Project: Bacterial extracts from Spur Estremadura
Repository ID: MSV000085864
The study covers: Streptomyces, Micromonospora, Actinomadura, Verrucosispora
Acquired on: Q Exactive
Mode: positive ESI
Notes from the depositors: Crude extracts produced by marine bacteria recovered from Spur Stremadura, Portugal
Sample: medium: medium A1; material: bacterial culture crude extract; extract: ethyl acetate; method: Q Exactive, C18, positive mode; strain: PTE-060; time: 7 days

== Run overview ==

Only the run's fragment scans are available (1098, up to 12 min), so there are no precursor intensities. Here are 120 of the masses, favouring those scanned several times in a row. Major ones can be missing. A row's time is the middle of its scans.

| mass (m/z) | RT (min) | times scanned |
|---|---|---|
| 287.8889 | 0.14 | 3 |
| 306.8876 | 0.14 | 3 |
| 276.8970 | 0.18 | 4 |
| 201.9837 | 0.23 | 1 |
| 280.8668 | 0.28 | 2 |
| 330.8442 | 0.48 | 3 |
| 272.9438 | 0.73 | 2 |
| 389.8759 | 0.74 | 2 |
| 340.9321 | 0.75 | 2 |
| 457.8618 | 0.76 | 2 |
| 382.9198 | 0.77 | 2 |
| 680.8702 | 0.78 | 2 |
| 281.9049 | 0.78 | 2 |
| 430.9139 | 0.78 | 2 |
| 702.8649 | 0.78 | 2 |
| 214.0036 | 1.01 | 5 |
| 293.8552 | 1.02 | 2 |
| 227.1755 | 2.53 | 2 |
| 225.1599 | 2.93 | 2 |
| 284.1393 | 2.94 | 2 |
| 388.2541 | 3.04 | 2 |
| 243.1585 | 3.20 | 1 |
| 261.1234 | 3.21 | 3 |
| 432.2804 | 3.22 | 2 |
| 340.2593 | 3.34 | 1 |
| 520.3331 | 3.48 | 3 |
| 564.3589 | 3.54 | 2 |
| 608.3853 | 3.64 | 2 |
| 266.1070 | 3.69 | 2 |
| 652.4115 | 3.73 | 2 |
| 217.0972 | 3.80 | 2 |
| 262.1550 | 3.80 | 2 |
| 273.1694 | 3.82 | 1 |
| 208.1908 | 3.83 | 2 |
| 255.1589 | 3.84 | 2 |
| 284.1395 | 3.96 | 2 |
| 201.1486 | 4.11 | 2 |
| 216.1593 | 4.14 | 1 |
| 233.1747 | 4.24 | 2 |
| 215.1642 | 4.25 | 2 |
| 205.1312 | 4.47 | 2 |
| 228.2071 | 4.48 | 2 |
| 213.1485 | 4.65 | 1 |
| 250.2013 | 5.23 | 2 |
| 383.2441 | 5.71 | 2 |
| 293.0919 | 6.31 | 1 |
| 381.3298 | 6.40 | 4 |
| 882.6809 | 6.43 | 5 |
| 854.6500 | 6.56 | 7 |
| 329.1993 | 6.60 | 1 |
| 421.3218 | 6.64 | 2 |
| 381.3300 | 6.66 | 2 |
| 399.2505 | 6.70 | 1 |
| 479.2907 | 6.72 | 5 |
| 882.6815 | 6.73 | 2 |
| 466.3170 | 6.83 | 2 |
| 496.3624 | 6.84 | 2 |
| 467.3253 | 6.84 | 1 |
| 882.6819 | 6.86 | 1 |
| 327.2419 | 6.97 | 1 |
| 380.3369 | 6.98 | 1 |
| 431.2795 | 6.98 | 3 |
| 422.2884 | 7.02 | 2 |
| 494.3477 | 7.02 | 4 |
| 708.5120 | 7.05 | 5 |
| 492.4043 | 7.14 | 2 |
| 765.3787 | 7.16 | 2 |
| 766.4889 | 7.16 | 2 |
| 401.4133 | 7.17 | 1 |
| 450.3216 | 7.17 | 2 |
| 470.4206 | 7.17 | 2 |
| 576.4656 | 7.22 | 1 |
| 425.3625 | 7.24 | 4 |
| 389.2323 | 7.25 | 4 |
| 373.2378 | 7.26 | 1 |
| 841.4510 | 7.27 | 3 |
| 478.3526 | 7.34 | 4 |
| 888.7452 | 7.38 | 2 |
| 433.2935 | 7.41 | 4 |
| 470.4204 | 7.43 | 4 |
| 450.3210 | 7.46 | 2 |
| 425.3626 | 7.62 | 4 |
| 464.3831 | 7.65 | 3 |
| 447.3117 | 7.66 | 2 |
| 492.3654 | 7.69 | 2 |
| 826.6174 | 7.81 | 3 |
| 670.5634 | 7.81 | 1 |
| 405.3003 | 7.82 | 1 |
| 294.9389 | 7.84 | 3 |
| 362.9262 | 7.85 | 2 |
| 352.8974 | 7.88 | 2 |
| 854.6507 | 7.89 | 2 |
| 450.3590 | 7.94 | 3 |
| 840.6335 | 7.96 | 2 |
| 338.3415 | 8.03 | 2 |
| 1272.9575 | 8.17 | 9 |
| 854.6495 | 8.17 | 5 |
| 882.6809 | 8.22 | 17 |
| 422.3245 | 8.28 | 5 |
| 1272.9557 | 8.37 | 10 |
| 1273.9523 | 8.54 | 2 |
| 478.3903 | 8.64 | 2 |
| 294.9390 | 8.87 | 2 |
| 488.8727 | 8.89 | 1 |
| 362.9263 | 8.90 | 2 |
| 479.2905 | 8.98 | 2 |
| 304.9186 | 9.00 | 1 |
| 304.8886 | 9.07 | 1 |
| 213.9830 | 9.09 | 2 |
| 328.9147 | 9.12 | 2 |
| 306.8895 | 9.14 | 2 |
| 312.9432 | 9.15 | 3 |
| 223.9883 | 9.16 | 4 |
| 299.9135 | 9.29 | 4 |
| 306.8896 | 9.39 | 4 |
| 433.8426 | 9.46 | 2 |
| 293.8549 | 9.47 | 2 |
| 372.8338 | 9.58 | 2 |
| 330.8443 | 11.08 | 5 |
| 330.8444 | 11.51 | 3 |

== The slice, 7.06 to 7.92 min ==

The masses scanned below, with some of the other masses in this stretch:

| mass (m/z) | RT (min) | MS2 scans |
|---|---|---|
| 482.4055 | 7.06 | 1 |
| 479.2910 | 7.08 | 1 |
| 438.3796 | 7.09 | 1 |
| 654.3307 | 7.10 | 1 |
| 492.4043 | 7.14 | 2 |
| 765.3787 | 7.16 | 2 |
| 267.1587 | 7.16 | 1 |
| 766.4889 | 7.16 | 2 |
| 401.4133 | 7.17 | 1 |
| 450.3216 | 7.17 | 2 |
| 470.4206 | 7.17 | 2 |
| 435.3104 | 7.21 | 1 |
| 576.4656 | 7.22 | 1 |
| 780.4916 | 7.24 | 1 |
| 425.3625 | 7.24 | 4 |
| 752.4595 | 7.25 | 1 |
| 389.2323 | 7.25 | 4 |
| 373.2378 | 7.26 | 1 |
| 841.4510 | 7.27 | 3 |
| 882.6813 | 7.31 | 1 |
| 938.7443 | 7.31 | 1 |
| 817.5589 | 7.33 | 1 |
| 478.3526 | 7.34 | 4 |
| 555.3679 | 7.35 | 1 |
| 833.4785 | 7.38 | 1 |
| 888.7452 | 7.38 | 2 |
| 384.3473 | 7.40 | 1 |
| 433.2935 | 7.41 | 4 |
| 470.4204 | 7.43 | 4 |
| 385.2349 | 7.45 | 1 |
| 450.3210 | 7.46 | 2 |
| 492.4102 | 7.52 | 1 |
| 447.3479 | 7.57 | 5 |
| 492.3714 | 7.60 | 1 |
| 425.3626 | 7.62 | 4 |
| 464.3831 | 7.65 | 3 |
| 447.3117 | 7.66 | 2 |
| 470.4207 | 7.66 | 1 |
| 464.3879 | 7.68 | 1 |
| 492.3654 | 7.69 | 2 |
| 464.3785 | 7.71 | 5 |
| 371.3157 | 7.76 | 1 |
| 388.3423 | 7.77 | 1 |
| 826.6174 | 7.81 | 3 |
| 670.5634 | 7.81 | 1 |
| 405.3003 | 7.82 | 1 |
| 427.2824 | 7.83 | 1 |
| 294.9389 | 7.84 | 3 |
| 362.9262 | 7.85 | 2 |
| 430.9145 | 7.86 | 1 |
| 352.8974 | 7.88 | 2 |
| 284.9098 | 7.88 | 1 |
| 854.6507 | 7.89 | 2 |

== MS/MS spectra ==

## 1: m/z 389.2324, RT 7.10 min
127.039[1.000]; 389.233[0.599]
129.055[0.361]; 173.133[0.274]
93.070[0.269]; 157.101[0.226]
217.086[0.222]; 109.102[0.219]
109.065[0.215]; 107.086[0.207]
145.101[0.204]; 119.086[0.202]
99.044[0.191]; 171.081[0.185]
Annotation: Ion formula C23H33O5+; adduct and structure open.
Peak assignments:
- 389.233 precursor
- 217.086 C13H13O3+
- 173.133 C13H17+
- 171.081 C12H11O+
- 157.101 C12H13+
- 145.101 C11H13+
- 129.055 C6H9O3+
- 127.039 C6H7O3+
- 119.086 C9H11+
- 109.102 C8H13+
- 109.065 C7H9O+
- 107.086 C8H11+
- 99.044 C5H7O2+
- 93.070 C7H9+

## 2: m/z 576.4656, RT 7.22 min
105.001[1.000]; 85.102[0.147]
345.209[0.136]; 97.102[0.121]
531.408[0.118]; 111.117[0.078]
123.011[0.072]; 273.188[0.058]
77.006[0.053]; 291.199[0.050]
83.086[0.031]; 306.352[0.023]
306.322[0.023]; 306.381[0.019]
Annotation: Likely formula C32H62O5S ([M+NH4]+, ion C32H66NO5S+). Class: Carboxylic acids and derivatives.
Peak assignments:
- 531.408 C30H59O5S+ (C2H7N lost)
- 291.199 C15H31O3S+
- 273.188 C15H29O2S+
- 123.011 C3H7O3S+
- 111.117 C8H15+
- 105.001 C3H5O2S+
- 97.102 C7H13+
- 85.102 C6H13+
- 77.006 C2H5OS+

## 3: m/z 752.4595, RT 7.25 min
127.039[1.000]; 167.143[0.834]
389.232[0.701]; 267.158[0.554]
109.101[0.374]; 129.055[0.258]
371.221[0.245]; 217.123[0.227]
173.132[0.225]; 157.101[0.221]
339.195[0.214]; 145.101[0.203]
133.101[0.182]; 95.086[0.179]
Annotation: Likely formula C40H62O12 ([M+NH4]+, ion C40H66NO12+).
Peak assignments:
- 389.232 C23H33O5+
- 371.221 C23H31O4+
- 339.195 C22H27O3+
- 267.158 C15H23O4+
- 217.123 C14H17O2+
- 173.132 C13H17+
- 167.143 C11H19O+
- 157.101 C12H13+
- 145.101 C11H13+
- 133.101 C10H13+
- 129.055 C6H9O3+
- 127.039 C6H7O3+
- 109.101 C8H13+
- 95.086 C7H11+

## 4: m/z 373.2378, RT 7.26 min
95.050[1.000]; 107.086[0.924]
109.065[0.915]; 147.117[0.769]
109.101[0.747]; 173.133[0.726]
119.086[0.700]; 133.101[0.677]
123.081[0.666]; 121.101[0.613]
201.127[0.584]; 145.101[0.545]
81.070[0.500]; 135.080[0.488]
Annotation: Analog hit: 4-Androsten-11beta-ol-3,17-dione | CC12CC(O)C3C(CCC4=CC(=O)CCC43C)C1CCC2=O | [M+H]+ | delta +70.0419 | +C4H6O. That gives C23H32O4 ([M+H]+). Treat the relationship as a lead only.
Peak assignments:
- 201.127 C14H17O+
- 147.117 C11H15+
- 145.101 C11H13+
- 135.080 C9H11O+
- 133.101 C10H13+
- 123.081 C8H11O+
- 121.101 C9H13+
- 119.086 C9H11+
- 109.101 C8H13+
- 109.065 C7H9O+
- 107.086 C8H11+
- 95.050 C6H7O+
- 81.070 C6H9+

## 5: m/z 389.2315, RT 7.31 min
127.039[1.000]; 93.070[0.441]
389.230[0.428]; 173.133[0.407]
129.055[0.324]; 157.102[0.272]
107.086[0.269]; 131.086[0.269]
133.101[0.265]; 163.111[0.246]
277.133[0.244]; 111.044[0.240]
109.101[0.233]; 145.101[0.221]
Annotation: Ion formula C23H33O5+; adduct and structure open.
Peak assignments:
- 389.230 precursor
- 173.133 C13H17+
- 163.111 C11H15O+
- 157.102 C12H13+
- 145.101 C11H13+
- 133.101 C10H13+
- 131.086 C10H11+
- 129.055 C6H9O3+
- 127.039 C6H7O3+
- 111.044 C6H7O2+
- 109.101 C8H13+
- 107.086 C8H11+
- 93.070 C7H9+

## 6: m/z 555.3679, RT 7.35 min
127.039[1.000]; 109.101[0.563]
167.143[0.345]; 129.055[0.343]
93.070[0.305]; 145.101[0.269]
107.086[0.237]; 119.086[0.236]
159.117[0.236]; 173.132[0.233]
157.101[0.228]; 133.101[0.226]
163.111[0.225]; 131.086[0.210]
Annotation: Ion formula C34H51O6+; adduct and structure open.
Peak assignments:
- 173.132 C13H17+
- 167.143 C11H19O+
- 163.111 C11H15O+
- 159.117 C12H15+
- 157.101 C12H13+
- 145.101 C11H13+
- 133.101 C10H13+
- 131.086 C10H11+
- 129.055 C6H9O3+
- 127.039 C6H7O3+
- 119.086 C9H11+
- 109.101 C8H13+
- 107.086 C8H11+
- 93.070 C7H9+

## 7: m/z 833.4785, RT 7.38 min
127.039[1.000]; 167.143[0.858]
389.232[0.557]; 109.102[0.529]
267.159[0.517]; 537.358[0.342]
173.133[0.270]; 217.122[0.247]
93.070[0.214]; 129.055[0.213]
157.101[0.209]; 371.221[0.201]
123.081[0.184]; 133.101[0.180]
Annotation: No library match. Formula: undetermined. Fragments with one fitting formula: 173.133 C13H17+, 157.101 C12H13+, 133.101 C10H13+, 109.102 C8H13+, 93.070 C7H9+.

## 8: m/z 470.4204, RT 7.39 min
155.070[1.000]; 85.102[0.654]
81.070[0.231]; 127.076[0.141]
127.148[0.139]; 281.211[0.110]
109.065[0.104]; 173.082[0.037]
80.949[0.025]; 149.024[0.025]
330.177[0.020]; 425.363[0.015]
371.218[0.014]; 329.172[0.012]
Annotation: Ion formula C28H56NO4+; adduct and structure open. Class: Fatty Acyls.
Peak assignments:
- 155.070 C8H11O3+
- 127.148 C9H19+
- 127.076 C7H11O2+
- 109.065 C7H9O+
- 85.102 C6H13+
- 81.070 C6H9+

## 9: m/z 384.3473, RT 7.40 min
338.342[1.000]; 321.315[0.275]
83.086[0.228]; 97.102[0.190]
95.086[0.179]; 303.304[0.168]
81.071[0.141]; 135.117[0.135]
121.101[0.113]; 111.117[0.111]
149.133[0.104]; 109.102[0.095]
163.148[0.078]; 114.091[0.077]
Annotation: Likely formula C23H45NO3 ([M+H]+, ion C23H46NO3+).
Peak assignments:
- 338.342 C22H44NO+ (CH2O2 lost)
- 321.315 C22H41O+ (CH5NO2 lost)
- 303.304 C22H39+
- 163.148 C12H19+
- 149.133 C11H17+
- 135.117 C10H15+
- 121.101 C9H13+
- 114.091 C6H12NO+
- 111.117 C8H15+
- 109.102 C8H13+
- 97.102 C7H13+
- 95.086 C7H11+
- 83.086 C6H11+
- 81.071 C6H9+
Ranked candidates for C23H45NO3 [M+H]+:
- 23-amino-23-oxotricosanoic acid, NC(=O)CCCCCCCCCCCCCCCCCCCCCC(=O)O: 14%
- something else: 86%

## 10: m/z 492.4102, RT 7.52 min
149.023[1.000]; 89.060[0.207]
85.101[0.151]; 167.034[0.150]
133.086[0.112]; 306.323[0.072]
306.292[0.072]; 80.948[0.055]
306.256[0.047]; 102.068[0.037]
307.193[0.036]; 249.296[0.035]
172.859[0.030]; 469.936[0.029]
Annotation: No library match. Formula: undetermined. Fragments with one fitting formula: 89.060 C4H9O2+, 85.101 C6H13+. Often a marker: 89.060 (polyethylene glycol unit); isomers are possible.

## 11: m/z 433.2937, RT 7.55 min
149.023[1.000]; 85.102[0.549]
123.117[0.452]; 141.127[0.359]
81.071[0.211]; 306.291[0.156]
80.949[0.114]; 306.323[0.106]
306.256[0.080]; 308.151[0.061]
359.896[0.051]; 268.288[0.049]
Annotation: Likely formula C26H40O5 ([M+H]+, ion C26H41O5+). Class: Benzene and substituted derivatives.
Peak assignments:
- 149.023 C8H5O3+
- 141.127 C9H17O+
- 123.117 C9H15+
- 85.102 C6H13+
- 81.071 C6H9+

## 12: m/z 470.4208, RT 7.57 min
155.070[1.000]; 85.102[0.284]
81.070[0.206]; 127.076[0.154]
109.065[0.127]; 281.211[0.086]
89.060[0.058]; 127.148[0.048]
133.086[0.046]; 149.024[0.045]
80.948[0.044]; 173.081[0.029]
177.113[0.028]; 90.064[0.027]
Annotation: Likely formula C28H52O4 ([M+NH4]+, ion C28H56NO4+).
Peak assignments:
- 155.070 C8H11O3+
- 127.148 C9H19+
- 127.076 C7H11O2+
- 109.065 C7H9O+
- 85.102 C6H13+
- 81.070 C6H9+
Ranked candidates for C28H52O4 [M+NH4]+:
- CC(C)CCCCCCCCOC(=O)C1CCCCC1C(=O)OCCCCCCC(C)C: 21%
- bis(8-methylnonyl) cyclohexane-1,2-dicarboxylate, CC(C)CCCCCCCOC(=O)C1CCCCC1C(=O)OCCCCCCCC(C)C: 11%
- 1-O-nonyl 2-O-undecyl cyclohexane-1,2-dicarboxylate, CCCCCCCCCCCOC(=O)C1CCCCC1C(=O)OCCCCCCCCC: 5%
- CCCCCCCCCCCOC(=O)C1CCCCC1C(=O)OCCCCCCC(C)C: 4%
- something else: 59%

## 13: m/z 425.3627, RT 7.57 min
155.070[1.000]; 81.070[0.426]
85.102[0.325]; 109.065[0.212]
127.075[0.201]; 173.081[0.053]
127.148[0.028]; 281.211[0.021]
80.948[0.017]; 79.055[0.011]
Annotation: [M+H]+ of C26H48O4, probably DINCH, CC(C)CCCCCCOC(=O)C1CCCCC1C(=O)OCCCCCCC(C)C.
Peak assignments:
- 173.081 C8H13O4+
- 155.070 C8H11O3+
- 127.075 C7H11O2+
- 109.065 C7H9O+
- 85.102 C6H13+ (piece *CCCC(C)C)
- 81.070 C6H9+
Ranked candidates for C26H48O4 [M+H]+:
- DINCH, CC(C)CCCCCCOC(=O)C1CCCCC1C(=O)OCCCCCCC(C)C: 82%
- dinonyl cyclohexane-1,2-dicarboxylate, CCCCCCCCCOC(=O)C1CCCCC1C(=O)OCCCCCCCCC: 4%
- something else: 14%

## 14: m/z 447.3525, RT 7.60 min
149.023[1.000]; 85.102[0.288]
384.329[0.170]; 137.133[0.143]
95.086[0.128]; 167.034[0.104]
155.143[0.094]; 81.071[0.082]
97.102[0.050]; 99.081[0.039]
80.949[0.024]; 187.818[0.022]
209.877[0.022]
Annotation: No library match. Formula: undetermined. Fragments with one fitting formula: 155.143 C10H19O+, 137.133 C10H17+, 95.086 C7H11+, 85.102 C6H13+, 81.071 C6H9+.

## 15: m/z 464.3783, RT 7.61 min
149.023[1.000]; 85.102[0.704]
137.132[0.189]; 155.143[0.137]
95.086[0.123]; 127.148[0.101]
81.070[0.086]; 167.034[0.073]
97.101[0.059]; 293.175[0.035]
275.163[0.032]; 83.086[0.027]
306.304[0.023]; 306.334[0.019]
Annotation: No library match. Formula candidates: C25H54NO4S+ 0.19. Fragments with one fitting formula: 137.132 C10H17+, 127.148 C9H19+, 97.101 C7H13+, 95.086 C7H11+, 85.102 C6H13+, 81.070 C6H9+.

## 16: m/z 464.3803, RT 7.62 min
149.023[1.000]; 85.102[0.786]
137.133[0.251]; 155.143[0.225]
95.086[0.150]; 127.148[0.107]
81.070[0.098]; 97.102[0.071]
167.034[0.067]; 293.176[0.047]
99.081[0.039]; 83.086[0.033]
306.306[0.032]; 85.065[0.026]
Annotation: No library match. Formula: undetermined. Fragments with one fitting formula: 137.133 C10H17+, 127.148 C9H19+, 97.102 C7H13+, 95.086 C7H11+, 85.102 C6H13+, 81.070 C6H9+.

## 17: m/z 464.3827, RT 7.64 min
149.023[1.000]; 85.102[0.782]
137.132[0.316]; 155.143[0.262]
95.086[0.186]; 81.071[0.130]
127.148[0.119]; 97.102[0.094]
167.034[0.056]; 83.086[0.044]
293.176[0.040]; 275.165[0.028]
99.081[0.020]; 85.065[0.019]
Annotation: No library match. Formula: undetermined. Fragments with one fitting formula: 137.132 C10H17+, 127.148 C9H19+, 97.102 C7H13+, 95.086 C7H11+, 85.102 C6H13+, 81.071 C6H9+.

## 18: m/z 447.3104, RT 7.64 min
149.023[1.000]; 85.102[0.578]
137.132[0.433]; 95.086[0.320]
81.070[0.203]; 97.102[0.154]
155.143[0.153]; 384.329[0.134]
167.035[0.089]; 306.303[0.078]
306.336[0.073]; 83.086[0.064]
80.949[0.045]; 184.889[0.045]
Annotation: Likely formula C27H42O5 ([M+H]+, ion C27H43O5+).
Peak assignments:
- 167.035 C8H7O4+
- 155.143 C10H19O+
- 149.023 C8H5O3+
- 137.132 C10H17+
- 97.102 C7H13+
- 95.086 C7H11+
- 85.102 C6H13+
- 83.086 C6H11+
- 81.070 C6H9+

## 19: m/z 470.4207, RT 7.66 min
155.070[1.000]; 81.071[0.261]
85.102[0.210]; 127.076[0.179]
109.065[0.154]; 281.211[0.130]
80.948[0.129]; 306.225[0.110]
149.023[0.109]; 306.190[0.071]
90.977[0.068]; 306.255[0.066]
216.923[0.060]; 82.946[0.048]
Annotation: Likely formula C28H52O4 ([M+NH4]+, ion C28H56NO4+).
Peak assignments:
- 155.070 C8H11O3+
- 127.076 C7H11O2+
- 109.065 C7H9O+
- 85.102 C6H13+
- 81.071 C6H9+
Ranked candidates for C28H52O4 [M+NH4]+:
- CC(C)CCCCCCCCOC(=O)C1CCCCC1C(=O)OCCCCCCC(C)C: 21%
- bis(8-methylnonyl) cyclohexane-1,2-dicarboxylate, CC(C)CCCCCCCOC(=O)C1CCCCC1C(=O)OCCCCCCCC(C)C: 11%
- 1-O-nonyl 2-O-undecyl cyclohexane-1,2-dicarboxylate, CCCCCCCCCCCOC(=O)C1CCCCC1C(=O)OCCCCCCCCC: 5%
- CCCCCCCCCCCOC(=O)C1CCCCC1C(=O)OCCCCCCC(C)C: 4%
- something else: 59%

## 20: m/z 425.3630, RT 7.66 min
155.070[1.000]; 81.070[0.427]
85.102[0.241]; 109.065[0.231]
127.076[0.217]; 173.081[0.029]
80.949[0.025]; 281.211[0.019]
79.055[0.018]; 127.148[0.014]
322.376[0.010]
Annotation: [M+H]+ of C26H48O4, probably DINCH, CC(C)CCCCCCOC(=O)C1CCCCC1C(=O)OCCCCCCC(C)C.
Peak assignments:
- 155.070 C8H11O3+
- 127.076 C7H11O2+
- 109.065 C7H9O+
- 85.102 C6H13+ (piece *CCCC(C)C)
- 81.070 C6H9+
Ranked candidates for C26H48O4 [M+H]+:
- DINCH, CC(C)CCCCCCOC(=O)C1CCCCC1C(=O)OCCCCCCC(C)C: 82%
- dinonyl cyclohexane-1,2-dicarboxylate, CCCCCCCCCOC(=O)C1CCCCC1C(=O)OCCCCCCCCC: 4%
- something else: 14%

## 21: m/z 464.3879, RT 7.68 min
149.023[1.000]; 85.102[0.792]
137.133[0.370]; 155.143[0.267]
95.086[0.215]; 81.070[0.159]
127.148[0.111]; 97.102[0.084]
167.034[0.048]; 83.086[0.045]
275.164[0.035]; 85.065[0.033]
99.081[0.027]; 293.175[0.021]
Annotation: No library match. Formula: undetermined. Fragments with one fitting formula: 137.133 C10H17+, 127.148 C9H19+, 97.102 C7H13+, 95.086 C7H11+, 85.102 C6H13+, 81.070 C6H9+.

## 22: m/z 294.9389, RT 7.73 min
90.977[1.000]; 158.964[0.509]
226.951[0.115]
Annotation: Likely salt cluster ion.

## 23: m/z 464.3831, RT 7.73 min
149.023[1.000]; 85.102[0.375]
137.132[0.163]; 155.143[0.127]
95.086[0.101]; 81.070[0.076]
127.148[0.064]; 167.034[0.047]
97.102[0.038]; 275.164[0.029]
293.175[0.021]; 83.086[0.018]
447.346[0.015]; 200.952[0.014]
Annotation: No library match. Formula: undetermined. Fragments with one fitting formula: 137.132 C10H17+, 127.148 C9H19+, 95.086 C7H11+, 85.102 C6H13+, 81.070 C6H9+.

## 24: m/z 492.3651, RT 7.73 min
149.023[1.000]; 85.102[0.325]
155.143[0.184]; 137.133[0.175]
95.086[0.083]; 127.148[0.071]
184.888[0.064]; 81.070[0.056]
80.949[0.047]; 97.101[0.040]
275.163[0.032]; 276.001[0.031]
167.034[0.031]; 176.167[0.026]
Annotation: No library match. Formula: undetermined. Fragments with one fitting formula: 137.133 C10H17+, 127.148 C9H19+, 95.086 C7H11+, 85.102 C6H13+, 81.070 C6H9+.

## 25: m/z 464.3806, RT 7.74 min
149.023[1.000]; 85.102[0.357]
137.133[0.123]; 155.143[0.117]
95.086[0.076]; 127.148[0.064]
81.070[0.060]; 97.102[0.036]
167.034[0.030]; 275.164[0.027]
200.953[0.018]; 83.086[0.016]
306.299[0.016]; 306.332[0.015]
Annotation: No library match. Formula: undetermined. Fragments with one fitting formula: 137.133 C10H17+, 127.148 C9H19+, 95.086 C7H11+, 85.102 C6H13+, 81.070 C6H9+.

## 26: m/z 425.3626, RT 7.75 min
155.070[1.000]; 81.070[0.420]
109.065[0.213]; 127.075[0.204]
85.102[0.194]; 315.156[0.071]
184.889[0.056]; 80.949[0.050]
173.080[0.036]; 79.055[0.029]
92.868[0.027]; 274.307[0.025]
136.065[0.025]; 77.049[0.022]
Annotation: [M+H]+ of C26H48O4, probably DINCH, CC(C)CCCCCCOC(=O)C1CCCCC1C(=O)OCCCCCCC(C)C. Class: Fatty Acyls.
Peak assignments:
- 155.070 C8H11O3+
- 127.075 C7H11O2+
- 109.065 C7H9O+
- 85.102 C6H13+ (piece *CCCC(C)C)
- 81.070 C6H9+
Ranked candidates for C26H48O4 [M+H]+:
- DINCH, CC(C)CCCCCCOC(=O)C1CCCCC1C(=O)OCCCCCCC(C)C: 81%
- dinonyl cyclohexane-1,2-dicarboxylate, CCCCCCCCCOC(=O)C1CCCCC1C(=O)OCCCCCCCCC: 4%
- something else: 15%

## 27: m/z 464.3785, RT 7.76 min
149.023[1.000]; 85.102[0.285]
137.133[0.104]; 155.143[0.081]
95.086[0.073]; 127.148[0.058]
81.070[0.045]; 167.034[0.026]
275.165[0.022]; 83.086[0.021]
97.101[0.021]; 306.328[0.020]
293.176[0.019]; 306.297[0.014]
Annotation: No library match. Formula candidates: C25H54NO4S+ 0.08. Fragments with one fitting formula: 137.133 C10H17+, 127.148 C9H19+, 95.086 C7H11+, 85.102 C6H13+.

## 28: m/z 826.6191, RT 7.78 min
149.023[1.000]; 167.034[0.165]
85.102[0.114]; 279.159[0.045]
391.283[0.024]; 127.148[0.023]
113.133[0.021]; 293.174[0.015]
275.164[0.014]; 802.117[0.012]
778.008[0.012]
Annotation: Tentatively 2-O-(6-methylheptyl) 1-O-nonyl benzene-1,2-dicarboxylate, CCCCCCCCCOC(=O)c1ccccc1C(=O)OCCCCCC(C)C or a related isomer (C25H40O4, [2M+NH4]+). Class: Benzene and substituted derivatives. This ion alone may not settle the call.
Peak assignments:
- 279.159 C16H23O4+
- 167.034 C8H7O4+
- 149.023 C8H5O3+
- 85.102 C6H13+

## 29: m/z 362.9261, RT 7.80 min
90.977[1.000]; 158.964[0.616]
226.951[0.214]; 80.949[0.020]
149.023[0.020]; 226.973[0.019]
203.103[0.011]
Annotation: Likely salt cluster ion.

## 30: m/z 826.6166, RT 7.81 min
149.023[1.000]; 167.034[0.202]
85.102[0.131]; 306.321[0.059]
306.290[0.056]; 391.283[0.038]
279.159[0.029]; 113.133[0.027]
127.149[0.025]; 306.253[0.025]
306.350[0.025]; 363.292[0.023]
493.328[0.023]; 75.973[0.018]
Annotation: Likely formula C25H40O4 ([2M+NH4]+, ion C50H84NO8+). This ion alone may not settle the call.
Peak assignments:
- 167.034 C8H7O4+
- 149.023 C8H5O3+
- 85.102 C6H13+

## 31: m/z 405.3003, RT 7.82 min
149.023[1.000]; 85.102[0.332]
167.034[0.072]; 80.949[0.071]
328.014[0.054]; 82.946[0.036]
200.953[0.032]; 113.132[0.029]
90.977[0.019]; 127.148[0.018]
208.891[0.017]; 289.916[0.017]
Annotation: Comes out with scan 28, and together they fit one molecule, C25H40O4, as [2M+NH4]+ there and [M+H]+ here. Tentatively 2-O-(6-methylheptyl) 1-O-nonyl benzene-1,2-dicarboxylate, CCCCCCCCCOC(=O)c1ccccc1C(=O)OCCCCCC(C)C or a related isomer (C25H40O4, [M+H]+). Class: Benzene and substituted derivatives.
Peak assignments:
- 167.034 C8H7O4+
- 149.023 C8H5O3+
- 85.102 C6H13+

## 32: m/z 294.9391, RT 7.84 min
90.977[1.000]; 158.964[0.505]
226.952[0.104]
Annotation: Likely salt cluster ion.

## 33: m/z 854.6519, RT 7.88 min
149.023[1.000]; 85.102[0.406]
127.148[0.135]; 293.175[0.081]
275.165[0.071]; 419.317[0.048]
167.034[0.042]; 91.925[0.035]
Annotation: Tentatively Diisononyl phthalate, CC(C)CCCCCCOC(=O)c1ccccc1C(=O)OCCCCCCC(C)C or a related isomer (C26H42O4, [2M+NH4]+). This ion alone may not settle the call.
Peak assignments:
- 419.317 C26H43O4+
- 293.175 C17H25O4+
- 275.165 C17H23O3+
- 167.034 C8H7O4+
- 149.023 C8H5O3+
- 127.148 C9H19+
- 85.102 C6H13+

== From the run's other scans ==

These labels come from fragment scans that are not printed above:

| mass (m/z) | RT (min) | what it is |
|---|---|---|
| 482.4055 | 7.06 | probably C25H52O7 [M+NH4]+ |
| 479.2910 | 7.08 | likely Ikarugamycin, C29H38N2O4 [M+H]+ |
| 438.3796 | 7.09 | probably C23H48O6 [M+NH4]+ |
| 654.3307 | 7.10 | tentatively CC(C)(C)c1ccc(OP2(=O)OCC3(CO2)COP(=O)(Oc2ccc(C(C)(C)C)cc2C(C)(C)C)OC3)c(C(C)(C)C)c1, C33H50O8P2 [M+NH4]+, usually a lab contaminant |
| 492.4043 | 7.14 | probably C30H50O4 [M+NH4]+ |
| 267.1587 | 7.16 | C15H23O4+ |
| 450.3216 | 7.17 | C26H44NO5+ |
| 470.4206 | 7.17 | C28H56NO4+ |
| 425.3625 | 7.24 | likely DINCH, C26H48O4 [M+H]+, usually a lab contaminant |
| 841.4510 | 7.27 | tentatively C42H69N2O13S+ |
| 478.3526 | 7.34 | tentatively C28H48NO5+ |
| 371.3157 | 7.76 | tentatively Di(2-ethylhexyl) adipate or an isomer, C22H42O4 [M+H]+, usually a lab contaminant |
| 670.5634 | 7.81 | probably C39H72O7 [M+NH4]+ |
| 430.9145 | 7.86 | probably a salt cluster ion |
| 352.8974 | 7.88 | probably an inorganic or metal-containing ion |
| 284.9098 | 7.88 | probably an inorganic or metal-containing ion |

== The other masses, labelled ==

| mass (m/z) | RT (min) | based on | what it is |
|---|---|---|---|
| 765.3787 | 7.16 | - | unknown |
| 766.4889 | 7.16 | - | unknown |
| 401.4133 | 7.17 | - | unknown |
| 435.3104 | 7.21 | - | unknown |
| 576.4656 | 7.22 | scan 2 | probably C32H62O5S [M+NH4]+ |
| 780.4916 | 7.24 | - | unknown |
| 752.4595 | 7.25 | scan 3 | probably C40H62O12 [M+NH4]+ |
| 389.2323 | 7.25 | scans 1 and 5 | C23H33O5+ |
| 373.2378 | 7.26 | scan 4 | probably C23H32O4 [M+H]+ |
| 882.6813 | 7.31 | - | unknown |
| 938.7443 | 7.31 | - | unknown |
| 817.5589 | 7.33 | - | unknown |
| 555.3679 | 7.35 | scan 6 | C34H51O6+ |
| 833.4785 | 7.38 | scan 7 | unknown |
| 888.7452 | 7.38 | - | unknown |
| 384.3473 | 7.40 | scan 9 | probably C23H45NO3 [M+H]+ |
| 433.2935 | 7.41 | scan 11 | probably C26H40O5 [M+H]+ |
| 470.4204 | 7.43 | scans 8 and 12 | probably C28H52O4 [M+NH4]+ |
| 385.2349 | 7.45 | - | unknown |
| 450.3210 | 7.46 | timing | probably [M+NH4]+ of the molecule that gives 433.2935 (C26H40O5) |
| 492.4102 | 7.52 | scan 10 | unknown |
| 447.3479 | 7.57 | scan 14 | unknown |
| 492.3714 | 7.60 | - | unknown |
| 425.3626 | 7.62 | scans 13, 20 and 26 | likely DINCH, C26H48O4 [M+H]+, usually a lab contaminant |
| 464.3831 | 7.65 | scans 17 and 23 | unknown |
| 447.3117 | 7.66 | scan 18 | probably C27H42O5 [M+H]+ |
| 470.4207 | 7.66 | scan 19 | probably C28H52O4 [M+NH4]+ |
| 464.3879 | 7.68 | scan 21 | unknown |
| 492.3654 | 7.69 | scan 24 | unknown |
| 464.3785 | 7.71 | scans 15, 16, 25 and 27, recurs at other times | unknown (perhaps background, or a peak's tail) |
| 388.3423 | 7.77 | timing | probably [M+NH4]+ of the molecule that gives 371.3157 (tentatively Di(2-ethylhexyl) adipate or an isomer), usually a lab contaminant |
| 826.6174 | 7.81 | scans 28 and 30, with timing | probably [2M+NH4]+ of the molecule that gives 405.3003 (C25H40O4), usually a lab contaminant |
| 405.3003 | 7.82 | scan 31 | tentatively 2-O-(6-methylheptyl) 1-O-nonyl benzene-1,2-dicarboxylate or an isomer, C25H40O4 [M+H]+, usually a lab contaminant |
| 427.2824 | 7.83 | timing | probably [M+Na]+ of the molecule that gives 405.3003 (C25H40O4), usually a lab contaminant |
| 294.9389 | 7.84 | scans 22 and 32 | probably a salt cluster ion |
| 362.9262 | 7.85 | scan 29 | probably a salt cluster ion |
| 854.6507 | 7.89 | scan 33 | tentatively Diisononyl phthalate or an isomer, C26H42O4 [2M+NH4]+, usually a lab contaminant |

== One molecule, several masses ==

- At 7.41 min, 2 masses probably come from one molecule, C26H40O5: 433.2935 [M+H]+ and 450.3210 [M+NH4]+.
- At 7.76 min, 2 masses probably come from one molecule, tentatively Di(2-ethylhexyl) adipate or an isomer (C22H42O4), usually a lab contaminant: 371.3157 [M+H]+ and 388.3423 [M+NH4]+.
- At 7.82 min, 3 masses probably come from one molecule, tentatively 2-O-(6-methylheptyl) 1-O-nonyl benzene-1,2-dicarboxylate or an isomer (C25H40O4), usually a lab contaminant: 405.3003 [M+H]+, 427.2824 [M+Na]+ and 826.6174 [2M+NH4]+.